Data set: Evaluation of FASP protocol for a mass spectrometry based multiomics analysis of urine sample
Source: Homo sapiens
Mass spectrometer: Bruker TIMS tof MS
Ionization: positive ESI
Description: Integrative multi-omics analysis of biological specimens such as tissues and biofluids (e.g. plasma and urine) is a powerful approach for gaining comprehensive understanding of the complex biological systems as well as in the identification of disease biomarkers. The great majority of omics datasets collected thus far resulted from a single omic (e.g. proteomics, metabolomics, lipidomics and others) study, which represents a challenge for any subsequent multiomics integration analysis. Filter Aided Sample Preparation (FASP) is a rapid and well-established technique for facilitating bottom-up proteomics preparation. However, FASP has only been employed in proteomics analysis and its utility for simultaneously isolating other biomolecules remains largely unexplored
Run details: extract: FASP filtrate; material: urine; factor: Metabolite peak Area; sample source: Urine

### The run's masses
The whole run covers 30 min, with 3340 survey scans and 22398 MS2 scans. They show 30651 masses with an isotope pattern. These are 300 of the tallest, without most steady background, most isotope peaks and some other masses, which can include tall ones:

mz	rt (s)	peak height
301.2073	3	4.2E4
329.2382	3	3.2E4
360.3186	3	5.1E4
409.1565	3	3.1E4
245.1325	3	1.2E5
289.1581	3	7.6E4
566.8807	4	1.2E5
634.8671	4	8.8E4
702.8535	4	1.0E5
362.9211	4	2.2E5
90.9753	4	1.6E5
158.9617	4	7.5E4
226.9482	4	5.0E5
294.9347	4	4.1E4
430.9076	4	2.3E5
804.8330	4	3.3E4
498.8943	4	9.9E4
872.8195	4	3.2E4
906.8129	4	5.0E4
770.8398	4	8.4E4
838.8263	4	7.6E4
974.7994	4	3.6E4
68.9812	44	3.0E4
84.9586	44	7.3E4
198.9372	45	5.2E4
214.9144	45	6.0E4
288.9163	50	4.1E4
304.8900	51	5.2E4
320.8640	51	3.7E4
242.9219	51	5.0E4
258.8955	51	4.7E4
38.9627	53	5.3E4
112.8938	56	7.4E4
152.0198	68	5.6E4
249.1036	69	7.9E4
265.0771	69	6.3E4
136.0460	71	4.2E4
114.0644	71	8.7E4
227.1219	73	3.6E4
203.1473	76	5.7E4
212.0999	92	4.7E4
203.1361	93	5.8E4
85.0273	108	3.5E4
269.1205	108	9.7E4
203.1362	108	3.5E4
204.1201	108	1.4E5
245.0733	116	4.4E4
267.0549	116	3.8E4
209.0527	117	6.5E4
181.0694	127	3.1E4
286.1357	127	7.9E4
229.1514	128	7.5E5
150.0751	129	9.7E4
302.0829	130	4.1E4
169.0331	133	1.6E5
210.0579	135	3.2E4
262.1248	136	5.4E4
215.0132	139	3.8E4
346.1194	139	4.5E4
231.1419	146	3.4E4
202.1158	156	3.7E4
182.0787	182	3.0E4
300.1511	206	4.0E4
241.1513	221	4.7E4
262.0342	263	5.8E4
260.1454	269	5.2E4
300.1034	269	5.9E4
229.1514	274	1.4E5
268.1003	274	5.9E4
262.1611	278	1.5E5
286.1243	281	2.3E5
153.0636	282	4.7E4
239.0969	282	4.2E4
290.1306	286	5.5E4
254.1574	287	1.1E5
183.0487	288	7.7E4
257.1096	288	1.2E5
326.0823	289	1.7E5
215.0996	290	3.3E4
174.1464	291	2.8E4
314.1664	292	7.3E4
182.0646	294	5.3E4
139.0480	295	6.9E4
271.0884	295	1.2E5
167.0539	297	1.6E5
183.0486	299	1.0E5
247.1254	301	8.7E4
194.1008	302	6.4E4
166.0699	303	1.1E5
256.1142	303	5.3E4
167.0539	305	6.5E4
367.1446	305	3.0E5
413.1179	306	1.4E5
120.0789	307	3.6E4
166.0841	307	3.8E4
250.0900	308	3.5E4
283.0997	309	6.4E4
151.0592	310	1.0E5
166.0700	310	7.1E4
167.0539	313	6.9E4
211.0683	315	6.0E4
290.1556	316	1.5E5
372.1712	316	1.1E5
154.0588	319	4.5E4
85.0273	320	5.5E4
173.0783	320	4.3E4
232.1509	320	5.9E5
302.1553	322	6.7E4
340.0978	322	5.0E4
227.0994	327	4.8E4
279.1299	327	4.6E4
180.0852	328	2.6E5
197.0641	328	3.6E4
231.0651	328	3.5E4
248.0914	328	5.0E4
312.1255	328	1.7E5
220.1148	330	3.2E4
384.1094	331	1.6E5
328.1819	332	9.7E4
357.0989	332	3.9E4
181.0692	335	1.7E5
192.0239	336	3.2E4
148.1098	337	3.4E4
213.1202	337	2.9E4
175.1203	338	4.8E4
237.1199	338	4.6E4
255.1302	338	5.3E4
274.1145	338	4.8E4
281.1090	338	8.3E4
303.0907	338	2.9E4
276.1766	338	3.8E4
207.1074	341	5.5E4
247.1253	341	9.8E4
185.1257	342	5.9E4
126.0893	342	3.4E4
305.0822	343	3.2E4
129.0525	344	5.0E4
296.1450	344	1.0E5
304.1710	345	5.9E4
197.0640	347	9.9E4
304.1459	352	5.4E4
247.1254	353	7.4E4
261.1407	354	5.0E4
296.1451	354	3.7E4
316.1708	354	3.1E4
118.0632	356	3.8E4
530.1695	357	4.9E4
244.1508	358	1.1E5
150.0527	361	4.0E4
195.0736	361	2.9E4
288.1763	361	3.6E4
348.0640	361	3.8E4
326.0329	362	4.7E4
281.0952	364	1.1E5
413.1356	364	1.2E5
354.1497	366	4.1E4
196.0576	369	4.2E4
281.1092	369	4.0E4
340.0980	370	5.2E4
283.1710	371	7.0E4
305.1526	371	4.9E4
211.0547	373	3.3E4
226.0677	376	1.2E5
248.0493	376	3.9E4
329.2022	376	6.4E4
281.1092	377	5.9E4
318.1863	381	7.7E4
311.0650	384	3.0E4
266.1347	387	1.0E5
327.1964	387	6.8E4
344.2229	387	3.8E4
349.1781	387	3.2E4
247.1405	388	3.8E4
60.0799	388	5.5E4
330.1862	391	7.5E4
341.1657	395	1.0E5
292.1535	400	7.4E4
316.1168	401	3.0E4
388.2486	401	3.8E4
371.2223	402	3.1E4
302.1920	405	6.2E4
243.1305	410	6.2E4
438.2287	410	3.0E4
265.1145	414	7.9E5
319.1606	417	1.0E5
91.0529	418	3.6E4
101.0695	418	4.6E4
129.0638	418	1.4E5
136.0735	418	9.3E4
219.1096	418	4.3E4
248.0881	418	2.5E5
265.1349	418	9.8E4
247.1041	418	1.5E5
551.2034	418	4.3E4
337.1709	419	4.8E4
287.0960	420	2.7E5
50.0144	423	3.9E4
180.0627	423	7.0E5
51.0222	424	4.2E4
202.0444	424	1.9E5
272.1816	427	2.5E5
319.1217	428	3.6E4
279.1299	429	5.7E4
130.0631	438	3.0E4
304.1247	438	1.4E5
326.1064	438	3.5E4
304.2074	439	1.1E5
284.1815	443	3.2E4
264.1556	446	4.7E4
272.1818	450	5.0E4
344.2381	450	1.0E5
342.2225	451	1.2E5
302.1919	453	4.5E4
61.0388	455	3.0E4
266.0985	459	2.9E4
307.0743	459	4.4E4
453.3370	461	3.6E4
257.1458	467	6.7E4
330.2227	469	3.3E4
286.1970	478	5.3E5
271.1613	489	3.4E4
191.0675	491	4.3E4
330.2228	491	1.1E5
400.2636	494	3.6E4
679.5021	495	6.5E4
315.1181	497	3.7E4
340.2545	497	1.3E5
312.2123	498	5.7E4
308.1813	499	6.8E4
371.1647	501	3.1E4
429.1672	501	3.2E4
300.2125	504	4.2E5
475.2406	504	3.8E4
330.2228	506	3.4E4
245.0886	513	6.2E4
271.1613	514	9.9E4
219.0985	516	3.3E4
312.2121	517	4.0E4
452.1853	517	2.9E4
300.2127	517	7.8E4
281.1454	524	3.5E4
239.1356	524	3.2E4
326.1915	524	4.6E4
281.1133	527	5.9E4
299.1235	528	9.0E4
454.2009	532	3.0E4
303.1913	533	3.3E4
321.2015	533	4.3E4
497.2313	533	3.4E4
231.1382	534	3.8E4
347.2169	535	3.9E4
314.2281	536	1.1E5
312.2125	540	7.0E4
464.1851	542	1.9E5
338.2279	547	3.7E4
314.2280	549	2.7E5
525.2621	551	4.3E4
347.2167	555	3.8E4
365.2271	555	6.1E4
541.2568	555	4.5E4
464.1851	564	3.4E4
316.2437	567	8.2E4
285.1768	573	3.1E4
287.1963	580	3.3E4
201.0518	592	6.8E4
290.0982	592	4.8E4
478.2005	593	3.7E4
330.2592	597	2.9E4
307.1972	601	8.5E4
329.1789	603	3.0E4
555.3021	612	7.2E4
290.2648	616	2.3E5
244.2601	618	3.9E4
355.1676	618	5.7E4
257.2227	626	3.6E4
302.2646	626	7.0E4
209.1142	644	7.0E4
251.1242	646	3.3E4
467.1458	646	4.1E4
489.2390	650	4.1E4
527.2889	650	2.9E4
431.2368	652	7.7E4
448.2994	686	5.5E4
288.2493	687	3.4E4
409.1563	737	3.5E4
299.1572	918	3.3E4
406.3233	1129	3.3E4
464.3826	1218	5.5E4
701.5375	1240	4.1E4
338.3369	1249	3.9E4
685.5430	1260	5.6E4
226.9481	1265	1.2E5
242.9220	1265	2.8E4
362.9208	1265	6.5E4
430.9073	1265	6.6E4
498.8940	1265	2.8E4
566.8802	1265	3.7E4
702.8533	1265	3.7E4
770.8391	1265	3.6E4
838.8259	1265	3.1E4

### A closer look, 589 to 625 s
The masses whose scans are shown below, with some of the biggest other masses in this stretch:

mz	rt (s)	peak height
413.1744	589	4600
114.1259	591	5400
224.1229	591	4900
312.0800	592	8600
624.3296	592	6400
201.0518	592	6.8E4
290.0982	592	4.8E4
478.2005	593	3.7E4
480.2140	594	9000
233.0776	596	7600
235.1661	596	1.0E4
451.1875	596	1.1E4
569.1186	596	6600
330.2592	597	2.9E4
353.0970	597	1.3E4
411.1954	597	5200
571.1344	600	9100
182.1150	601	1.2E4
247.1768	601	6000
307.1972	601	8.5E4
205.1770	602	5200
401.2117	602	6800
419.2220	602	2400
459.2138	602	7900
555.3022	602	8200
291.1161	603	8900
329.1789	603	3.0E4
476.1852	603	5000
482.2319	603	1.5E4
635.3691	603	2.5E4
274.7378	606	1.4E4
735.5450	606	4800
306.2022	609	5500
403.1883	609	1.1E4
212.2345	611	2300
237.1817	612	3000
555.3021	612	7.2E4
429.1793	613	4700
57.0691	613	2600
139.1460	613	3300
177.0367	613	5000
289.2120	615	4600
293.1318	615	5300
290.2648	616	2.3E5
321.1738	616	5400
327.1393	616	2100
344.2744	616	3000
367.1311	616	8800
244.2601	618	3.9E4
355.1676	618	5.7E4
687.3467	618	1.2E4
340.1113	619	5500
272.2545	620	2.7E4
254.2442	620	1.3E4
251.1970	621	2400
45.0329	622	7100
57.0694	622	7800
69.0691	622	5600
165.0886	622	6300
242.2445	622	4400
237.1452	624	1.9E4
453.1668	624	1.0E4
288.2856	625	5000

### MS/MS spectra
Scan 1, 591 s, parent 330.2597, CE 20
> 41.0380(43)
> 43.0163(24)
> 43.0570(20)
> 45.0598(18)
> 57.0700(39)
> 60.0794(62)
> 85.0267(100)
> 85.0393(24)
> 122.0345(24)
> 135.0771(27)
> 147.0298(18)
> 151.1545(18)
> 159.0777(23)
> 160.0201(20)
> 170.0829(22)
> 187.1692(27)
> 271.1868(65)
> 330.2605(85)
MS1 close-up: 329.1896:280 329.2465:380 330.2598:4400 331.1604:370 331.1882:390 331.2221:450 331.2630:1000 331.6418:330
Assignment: Tentatively the lipid CAR 11:0 (C18H35NO4, [M+H]+). A better scan would help confirm this. (p = 0.67).
Peak assignments:
- 41.0380: C3H5+
- 43.0163: C2H3O+
- 57.0700: C4H9+
- 60.0794: C3H10N+
- 85.0267: C4H5O2+
- 187.1692: C11H23O2+
- 271.1868: C15H27O4+ loss of C3H9N
- 330.2605: C18H36NO4+ (precursor)

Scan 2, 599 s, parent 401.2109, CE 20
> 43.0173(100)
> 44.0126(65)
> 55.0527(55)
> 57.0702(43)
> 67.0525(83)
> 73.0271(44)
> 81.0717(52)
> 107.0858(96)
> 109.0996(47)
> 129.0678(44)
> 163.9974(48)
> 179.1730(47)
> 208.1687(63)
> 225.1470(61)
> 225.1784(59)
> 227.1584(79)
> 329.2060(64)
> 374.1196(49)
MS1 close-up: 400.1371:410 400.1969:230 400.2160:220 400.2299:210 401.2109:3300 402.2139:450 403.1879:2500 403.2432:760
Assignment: Tentative composition C20H33O8+. A better scan would help confirm this.

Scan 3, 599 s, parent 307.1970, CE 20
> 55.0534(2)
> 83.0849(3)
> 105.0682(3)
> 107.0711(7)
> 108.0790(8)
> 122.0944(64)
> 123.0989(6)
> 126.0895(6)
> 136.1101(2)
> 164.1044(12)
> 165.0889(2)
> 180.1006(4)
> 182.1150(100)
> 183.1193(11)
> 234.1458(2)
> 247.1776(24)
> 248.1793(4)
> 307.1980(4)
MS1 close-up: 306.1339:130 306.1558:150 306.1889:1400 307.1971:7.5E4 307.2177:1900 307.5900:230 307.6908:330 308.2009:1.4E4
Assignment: Tentative composition C17H27N2O3+. (p = 0.51).
Peak assignments:
- 107.0711: C4H11O3+
- 108.0790: C7H10N+
- 122.0944: C8H12N+
- 126.0895: C7H12NO+
- 164.1044: C10H14NO+
- 182.1150: C10H16NO2+
- 247.1776: C15H23N2O+ loss of C2H4O2
- 307.1980: C17H27N2O3+ (precursor)

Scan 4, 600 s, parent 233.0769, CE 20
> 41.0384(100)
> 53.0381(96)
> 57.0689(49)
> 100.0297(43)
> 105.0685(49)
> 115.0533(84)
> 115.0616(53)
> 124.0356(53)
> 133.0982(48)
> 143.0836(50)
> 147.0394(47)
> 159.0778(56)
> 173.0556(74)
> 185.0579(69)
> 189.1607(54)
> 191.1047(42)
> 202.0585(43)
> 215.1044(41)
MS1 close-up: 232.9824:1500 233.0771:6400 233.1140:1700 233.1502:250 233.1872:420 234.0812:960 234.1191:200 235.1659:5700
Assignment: Tentative composition C11H14NaO4+. A better scan would help confirm this. (p = 0.85).
Peak assignments:
- 41.0384: C3H5+
- 53.0381: C4H5+
- 57.0689: C4H9+
- 115.0533: C9H7+
- 147.0394: C7H8NaO2+ loss of C4H6O2
- 159.0778: C9H12NaO+ loss of C2H2O3
- 173.0556: C9H10NaO2+ loss of C2H4O2
- 185.0579: C10H10NaO2+ loss of CH4O2

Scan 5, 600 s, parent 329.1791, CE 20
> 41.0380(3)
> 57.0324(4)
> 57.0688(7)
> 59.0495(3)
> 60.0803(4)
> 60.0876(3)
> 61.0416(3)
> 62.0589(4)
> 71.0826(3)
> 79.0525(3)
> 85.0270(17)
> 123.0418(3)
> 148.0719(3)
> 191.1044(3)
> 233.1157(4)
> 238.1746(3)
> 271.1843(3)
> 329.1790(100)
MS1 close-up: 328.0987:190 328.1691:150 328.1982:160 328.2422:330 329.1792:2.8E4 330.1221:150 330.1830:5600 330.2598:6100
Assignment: Tentative composition C14H25N4O5+. This spectrum alone may not be enough to confirm it. (p = 0.59).
Peak assignments:
- 41.0380: C3H5+
- 57.0324: C3H5O+
- 57.0688: C4H9+
- 59.0495: C3H7O+
- 60.0803: C3H10N+
- 62.0589: C2H8NO+
- 79.0525: C6H7+
- 85.0270: C4H5O2+
- 148.0719: C4H10N3O3+
- 329.1790: C14H25N4O5+ (precursor)

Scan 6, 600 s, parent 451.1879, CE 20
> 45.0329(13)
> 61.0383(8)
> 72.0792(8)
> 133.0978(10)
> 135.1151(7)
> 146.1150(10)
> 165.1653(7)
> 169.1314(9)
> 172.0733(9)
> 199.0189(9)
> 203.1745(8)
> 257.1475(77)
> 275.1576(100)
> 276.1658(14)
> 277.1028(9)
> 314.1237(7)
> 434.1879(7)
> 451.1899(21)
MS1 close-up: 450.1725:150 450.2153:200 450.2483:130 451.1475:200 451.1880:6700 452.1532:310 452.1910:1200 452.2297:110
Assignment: Tentative composition C21H32NaO9+. A better scan would help confirm this. (p = 0.78).
Peak assignments:
- 45.0329: C2H5O+
- 257.1475: C15H22NaO2+
- 275.1576: C15H24NaO3+
- 451.1899: C21H32NaO9+ (precursor)

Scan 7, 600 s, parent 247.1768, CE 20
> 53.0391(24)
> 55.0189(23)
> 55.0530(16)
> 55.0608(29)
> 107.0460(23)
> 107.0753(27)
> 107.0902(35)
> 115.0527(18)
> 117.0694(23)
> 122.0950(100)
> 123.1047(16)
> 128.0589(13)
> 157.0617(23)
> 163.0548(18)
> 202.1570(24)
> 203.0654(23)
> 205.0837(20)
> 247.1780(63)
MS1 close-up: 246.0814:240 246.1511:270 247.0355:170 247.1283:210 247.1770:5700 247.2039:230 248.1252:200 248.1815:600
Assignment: Elutes with scan 3, which has this ion among its fragments, so it may be a piece formed before the scan. Without that clue: Precursor loses CH3NO to 202.1570. By mass alone: 55.0530 C4H7+, 55.0189 C3H3O+, 53.0391 C4H5+.

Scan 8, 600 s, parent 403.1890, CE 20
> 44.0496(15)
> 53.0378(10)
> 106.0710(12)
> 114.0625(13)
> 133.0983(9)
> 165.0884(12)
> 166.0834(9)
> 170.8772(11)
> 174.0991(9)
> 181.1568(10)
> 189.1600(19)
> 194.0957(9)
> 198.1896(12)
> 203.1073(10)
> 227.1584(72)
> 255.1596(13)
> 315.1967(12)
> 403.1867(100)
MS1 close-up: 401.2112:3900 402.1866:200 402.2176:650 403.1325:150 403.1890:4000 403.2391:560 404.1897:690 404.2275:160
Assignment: Precursor loses C6H8O6 to 227.1584. By mass alone: 44.0496 C2H6N+.

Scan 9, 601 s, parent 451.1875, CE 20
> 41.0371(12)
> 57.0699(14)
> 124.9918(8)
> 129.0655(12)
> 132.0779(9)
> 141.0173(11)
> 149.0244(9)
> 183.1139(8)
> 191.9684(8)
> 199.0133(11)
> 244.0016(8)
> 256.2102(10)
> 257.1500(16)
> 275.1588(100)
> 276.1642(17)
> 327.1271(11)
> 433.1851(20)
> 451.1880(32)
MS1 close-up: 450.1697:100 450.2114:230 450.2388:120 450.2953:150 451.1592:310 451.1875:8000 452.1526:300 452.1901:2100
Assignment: Tentative composition C21H32NaO9+. A better scan would help confirm this. (p = 0.79).
Peak assignments:
- 41.0371: C3H5+
- 57.0699: C4H9+
- 141.0173: C6H5O4+
- 149.0244: C8H5O3+
- 275.1588: C15H24NaO3+
- 433.1851: C21H30NaO8+ loss of H2O
- 451.1880: C21H32NaO9+ (precursor)

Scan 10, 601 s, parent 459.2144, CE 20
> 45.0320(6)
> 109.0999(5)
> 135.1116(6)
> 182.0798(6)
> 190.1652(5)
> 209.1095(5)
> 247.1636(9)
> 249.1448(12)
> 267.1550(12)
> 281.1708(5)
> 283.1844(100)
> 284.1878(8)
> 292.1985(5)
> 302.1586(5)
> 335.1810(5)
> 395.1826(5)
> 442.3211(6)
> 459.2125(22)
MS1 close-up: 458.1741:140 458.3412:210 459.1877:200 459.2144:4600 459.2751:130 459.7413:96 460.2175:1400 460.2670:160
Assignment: Precursor loses C6H8O6 to 283.1844. By mass alone: 45.0320 C2H5O+.

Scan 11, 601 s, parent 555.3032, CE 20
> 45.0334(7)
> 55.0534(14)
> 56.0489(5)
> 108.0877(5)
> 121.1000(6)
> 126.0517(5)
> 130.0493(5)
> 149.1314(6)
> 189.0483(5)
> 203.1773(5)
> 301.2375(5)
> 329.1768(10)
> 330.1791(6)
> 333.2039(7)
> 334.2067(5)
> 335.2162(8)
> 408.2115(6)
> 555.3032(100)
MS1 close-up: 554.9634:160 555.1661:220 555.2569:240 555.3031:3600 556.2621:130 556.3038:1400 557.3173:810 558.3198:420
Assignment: By mass alone: 56.0489 C3H6N+, 55.0534 C4H7+, 45.0334 C2H5O+.

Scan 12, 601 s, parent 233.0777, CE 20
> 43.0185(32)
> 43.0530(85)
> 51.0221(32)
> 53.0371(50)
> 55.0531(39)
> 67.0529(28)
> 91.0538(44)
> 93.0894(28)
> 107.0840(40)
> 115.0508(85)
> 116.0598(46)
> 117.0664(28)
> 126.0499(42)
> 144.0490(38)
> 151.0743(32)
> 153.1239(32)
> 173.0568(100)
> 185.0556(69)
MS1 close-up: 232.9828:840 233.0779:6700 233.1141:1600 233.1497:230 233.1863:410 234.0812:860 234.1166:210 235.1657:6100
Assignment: Tentative composition C11H14NaO4+. A better scan would help confirm this. (p = 0.85).
Peak assignments:
- 43.0185: C2H3O+
- 43.0530: C3H7+
- 55.0531: C4H7+
- 91.0538: C7H7+
- 151.0743: C9H11O2+ loss of C2H3NaO2
- 173.0568: C9H10NaO2+ loss of C2H4O2
- 185.0556: C10H10NaO2+ loss of CH4O2

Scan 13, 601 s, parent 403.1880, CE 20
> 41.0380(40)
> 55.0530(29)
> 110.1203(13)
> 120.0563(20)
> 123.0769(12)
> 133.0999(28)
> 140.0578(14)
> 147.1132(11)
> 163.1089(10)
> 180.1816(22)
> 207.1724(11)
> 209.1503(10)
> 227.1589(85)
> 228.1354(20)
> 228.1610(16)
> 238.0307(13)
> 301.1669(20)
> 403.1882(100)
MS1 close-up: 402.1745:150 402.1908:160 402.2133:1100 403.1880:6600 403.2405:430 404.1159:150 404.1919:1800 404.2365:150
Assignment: Precursor loses C6H8O6 to 227.1589. By mass alone: 55.0530 C4H7+, 41.0380 C3H5+.

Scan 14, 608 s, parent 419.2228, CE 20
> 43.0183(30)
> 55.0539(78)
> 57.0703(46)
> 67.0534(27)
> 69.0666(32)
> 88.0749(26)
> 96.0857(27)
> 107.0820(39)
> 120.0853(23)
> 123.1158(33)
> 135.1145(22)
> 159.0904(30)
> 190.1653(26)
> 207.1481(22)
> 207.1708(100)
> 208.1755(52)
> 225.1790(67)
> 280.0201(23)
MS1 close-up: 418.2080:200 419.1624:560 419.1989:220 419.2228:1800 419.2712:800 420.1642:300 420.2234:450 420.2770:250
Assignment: By mass alone: 88.0749 C4H10NO+, 57.0703 C4H9+, 55.0539 C4H7+, 43.0183 C2H3O+. The spectrum may be mixed.

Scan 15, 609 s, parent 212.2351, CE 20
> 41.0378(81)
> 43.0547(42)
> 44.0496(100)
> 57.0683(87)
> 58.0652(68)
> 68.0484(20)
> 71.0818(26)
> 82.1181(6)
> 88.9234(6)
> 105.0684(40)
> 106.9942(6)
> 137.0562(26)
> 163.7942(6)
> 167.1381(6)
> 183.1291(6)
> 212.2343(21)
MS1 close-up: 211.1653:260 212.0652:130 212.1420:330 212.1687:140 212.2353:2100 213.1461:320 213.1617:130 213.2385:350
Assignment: The ion is C14H30N+. (p = 0.99).
Peak assignments:
- 41.0378: C3H5+
- 43.0547: C3H7+
- 44.0496: C2H6N+
- 57.0683: C4H9+
- 58.0652: C3H8N+
- 212.2343: C14H30N+ (precursor)

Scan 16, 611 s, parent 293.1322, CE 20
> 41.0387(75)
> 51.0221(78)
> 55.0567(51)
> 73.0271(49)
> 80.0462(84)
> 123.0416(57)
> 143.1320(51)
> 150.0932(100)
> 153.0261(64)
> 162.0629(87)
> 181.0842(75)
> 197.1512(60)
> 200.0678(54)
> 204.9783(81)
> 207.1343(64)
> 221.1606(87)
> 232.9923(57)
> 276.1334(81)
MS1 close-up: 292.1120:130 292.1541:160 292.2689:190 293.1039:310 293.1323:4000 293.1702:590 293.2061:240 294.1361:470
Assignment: Precursor loses C3H2O3 to 207.1343. By mass alone: 73.0271 C3H5O2+, 41.0387 C3H5+.

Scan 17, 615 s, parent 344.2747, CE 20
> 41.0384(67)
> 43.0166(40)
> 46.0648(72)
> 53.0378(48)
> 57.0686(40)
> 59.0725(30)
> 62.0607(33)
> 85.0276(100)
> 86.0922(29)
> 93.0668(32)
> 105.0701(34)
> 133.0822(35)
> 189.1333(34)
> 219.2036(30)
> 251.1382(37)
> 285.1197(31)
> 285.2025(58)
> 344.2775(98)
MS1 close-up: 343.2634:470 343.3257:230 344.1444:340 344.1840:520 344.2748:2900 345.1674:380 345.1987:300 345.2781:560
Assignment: The ion is C19H38NO4+. A better scan would help confirm this.

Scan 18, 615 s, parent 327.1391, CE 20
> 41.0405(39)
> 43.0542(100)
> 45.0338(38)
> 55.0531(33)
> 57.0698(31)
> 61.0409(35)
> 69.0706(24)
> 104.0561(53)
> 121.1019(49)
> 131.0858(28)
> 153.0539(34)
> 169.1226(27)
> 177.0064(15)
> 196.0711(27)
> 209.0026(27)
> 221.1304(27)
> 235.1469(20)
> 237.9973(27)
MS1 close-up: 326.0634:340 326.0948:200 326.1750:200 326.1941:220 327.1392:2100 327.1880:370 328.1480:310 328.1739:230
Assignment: By mass alone: 121.1019 C9H13+, 69.0706 C5H9+, 57.0698 C4H9+, 55.0531 C4H7+, 45.0338 C2H5O+, 43.0542 C3H7+.

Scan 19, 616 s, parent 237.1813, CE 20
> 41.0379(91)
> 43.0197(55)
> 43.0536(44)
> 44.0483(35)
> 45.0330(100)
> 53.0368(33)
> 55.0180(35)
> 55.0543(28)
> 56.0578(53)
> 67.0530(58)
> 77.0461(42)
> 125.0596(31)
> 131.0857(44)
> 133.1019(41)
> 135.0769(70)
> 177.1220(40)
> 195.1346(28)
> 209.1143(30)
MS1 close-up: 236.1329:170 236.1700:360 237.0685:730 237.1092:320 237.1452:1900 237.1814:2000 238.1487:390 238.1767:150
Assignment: The ion is C15H25O2+. A better scan would help confirm this. (p = 0.95) The spectrum may be mixed.
Peak assignments:
- 41.0379: C3H5+
- 43.0536: C3H7+
- 45.0330: C2H5O+
- 53.0368: C4H5+
- 55.0180: C3H3O+
- 55.0543: C4H7+
- 67.0530: C5H7+
- 125.0596: C7H9O2+
- 133.1019: C10H13+
- 195.1346: C12H19O2+ loss of C3H6

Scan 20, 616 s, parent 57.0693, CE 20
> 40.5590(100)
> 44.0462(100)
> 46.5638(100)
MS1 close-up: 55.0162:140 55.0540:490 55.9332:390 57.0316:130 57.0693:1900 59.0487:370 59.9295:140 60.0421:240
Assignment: The ion is C4H9+. May be an in-source fragment.

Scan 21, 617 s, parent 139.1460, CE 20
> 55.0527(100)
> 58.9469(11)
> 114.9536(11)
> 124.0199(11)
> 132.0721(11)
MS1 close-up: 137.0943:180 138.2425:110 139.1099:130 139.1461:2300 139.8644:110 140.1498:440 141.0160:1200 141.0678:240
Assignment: By mass alone: 55.0527 C4H7+. Candidate ion formulas, none certain: C10H19+ 0.40.

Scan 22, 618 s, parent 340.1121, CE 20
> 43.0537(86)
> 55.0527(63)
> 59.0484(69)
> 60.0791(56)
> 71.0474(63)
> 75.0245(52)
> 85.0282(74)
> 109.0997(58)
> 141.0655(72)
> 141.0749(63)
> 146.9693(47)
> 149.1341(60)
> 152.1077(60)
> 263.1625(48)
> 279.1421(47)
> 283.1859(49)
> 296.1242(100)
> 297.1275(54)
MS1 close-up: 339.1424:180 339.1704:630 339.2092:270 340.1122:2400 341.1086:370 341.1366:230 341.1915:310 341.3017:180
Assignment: The ion is C17H19NNaO5+. This ion alone may not settle the call. (p = 0.93).
Peak assignments:
- 43.0537: C3H7+
- 55.0527: C4H7+
- 59.0484: C3H7O+
- 60.0791: C3H10N+
- 71.0474: C4H7O+
- 85.0282: C4H5O2+
- 152.1077: C9H14NO+
- 296.1242: C16H19NNaO3+ loss of CO2

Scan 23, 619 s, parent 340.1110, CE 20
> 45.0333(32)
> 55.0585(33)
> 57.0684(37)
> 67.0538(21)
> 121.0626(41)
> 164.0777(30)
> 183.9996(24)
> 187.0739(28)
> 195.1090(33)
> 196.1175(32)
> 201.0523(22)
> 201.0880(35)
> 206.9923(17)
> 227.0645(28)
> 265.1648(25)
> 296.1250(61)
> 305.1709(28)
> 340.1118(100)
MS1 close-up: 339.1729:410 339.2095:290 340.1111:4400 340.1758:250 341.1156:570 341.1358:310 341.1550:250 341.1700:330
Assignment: The ion is C17H19NNaO5+. This ion alone may not settle the call. (p = 0.91).
Peak assignments:
- 45.0333: C2H5O+
- 57.0684: C4H9+
- 67.0538: C5H7+
- 227.0645: C12H12NaO3+
- 296.1250: C16H19NNaO3+ loss of CO2
- 340.1118: C17H19NNaO5+ (precursor)

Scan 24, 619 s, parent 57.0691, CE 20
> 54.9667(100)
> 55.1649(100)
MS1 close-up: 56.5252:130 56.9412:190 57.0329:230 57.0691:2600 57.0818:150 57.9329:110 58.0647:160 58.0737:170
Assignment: Tentative composition C4H9+. May be an in-source fragment. Some main peaks are unassigned, so the spectrum may be mixed.

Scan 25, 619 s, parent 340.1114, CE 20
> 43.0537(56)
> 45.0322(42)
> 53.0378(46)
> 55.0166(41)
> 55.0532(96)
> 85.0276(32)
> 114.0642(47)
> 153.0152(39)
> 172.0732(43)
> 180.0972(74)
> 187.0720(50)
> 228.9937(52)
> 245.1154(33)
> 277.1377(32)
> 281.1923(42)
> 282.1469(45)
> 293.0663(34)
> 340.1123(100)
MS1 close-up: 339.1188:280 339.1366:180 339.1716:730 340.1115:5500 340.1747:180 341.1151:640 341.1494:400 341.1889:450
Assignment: The ion is C17H19NNaO5+. This ion alone may not settle the call. (p = 0.93).
Peak assignments:
- 43.0537: C3H7+
- 45.0322: C2H5O+
- 55.0532: C4H7+
- 85.0276: C4H5O2+
- 153.0152: C5H6NaO4+
- 187.0720: C10H12NaO2+
- 340.1123: C17H19NNaO5+ (precursor)

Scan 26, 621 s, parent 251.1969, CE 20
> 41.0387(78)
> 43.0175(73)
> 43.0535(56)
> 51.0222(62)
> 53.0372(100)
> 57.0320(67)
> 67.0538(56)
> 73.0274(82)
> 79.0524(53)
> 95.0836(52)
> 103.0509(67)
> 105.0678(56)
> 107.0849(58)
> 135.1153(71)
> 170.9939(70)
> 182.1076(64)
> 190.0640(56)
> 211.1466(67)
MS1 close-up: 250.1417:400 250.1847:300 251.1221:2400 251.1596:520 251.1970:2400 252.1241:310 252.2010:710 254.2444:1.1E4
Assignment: Tentative composition C16H27O2+. A better scan would help confirm this. (p = 0.82) The spectrum may be mixed.
Peak assignments:
- 41.0387: C3H5+
- 43.0175: C2H3O+
- 43.0535: C3H7+
- 51.0222: C4H3+
- 53.0372: C4H5+
- 57.0320: C3H5O+
- 67.0538: C5H7+
- 73.0274: C3H5O2+
- 79.0524: C6H7+
- 95.0836: C7H11+
- 105.0678: C8H9+
- 107.0849: C8H11+
- 135.1153: C10H15+

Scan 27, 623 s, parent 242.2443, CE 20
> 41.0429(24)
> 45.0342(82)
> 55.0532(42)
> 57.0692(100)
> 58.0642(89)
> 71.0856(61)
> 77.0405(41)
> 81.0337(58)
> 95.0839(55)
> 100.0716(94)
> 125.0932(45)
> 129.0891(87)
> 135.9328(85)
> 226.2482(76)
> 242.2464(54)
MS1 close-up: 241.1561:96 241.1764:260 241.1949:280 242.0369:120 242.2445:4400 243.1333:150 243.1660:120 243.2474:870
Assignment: By mass alone: 58.0642 C3H8N+, 57.0692 C4H9+, 55.0532 C4H7+.

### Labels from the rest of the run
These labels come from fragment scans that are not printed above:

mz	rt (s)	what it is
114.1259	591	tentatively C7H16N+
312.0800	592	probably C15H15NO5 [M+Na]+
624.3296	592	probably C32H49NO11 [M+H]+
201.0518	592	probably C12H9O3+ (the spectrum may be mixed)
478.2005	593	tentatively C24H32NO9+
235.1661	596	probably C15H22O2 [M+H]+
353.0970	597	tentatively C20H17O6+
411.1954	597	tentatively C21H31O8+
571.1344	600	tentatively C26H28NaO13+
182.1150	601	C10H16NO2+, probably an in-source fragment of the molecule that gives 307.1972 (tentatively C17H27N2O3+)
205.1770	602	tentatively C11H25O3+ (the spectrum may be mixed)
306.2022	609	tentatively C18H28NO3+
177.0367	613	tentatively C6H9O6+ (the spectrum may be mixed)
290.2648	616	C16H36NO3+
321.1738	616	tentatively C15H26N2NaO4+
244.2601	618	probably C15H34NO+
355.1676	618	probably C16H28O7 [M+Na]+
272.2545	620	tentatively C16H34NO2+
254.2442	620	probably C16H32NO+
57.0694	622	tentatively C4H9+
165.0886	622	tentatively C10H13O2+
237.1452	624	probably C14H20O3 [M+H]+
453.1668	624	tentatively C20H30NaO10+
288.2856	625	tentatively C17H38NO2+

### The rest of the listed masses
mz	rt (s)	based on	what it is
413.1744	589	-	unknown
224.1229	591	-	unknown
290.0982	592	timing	probably [M+H]+ of the molecule that gives 312.0800 (C15H15NO5)
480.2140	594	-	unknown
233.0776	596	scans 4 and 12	tentatively C11H14NaO4+
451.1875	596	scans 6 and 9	tentatively C21H32NaO9+
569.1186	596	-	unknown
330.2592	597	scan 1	tentatively CAR 11:0, C18H35NO4 [M+H]+
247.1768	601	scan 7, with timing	probably an in-source fragment of the molecule that gives 307.1972 (tentatively C17H27N2O3+)
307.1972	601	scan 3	tentatively C17H27N2O3+
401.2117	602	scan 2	tentatively C20H33O8+
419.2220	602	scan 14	unknown
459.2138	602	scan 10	unknown
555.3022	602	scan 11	unknown
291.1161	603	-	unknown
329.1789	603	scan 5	tentatively C14H25N4O5+
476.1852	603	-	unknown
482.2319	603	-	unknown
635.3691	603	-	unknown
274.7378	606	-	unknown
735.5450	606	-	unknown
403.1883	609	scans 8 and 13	unknown
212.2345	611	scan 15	C14H30N+
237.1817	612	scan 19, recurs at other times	probably C15H25O2+ (the spectrum may be mixed) (perhaps background, or a peak's tail)
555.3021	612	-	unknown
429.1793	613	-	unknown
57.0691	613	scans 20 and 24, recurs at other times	probably C4H9+ (perhaps background, or a peak's tail)
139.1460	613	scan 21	unknown
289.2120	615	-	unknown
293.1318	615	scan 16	unknown
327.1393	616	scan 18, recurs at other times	unknown (perhaps background, or a peak's tail)
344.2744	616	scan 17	probably C19H38NO4+
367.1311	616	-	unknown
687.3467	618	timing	probably [2M+Na]+ of the molecule that gives 355.1676 (C16H28O7)
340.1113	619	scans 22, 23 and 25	probably C17H19NNaO5+
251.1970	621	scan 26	tentatively C16H27O2+ (the spectrum may be mixed)
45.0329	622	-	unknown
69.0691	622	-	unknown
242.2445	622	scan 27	unknown

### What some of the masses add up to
- At 592 s, 2 masses probably come from one molecule, C15H15NO5: 312.0800 [M+Na]+ and 290.0982 [M+H]+.
- At 618 s, 2 masses probably come from one molecule, C16H28O7: 355.1676 [M+Na]+ and 687.3467 [2M+Na]+.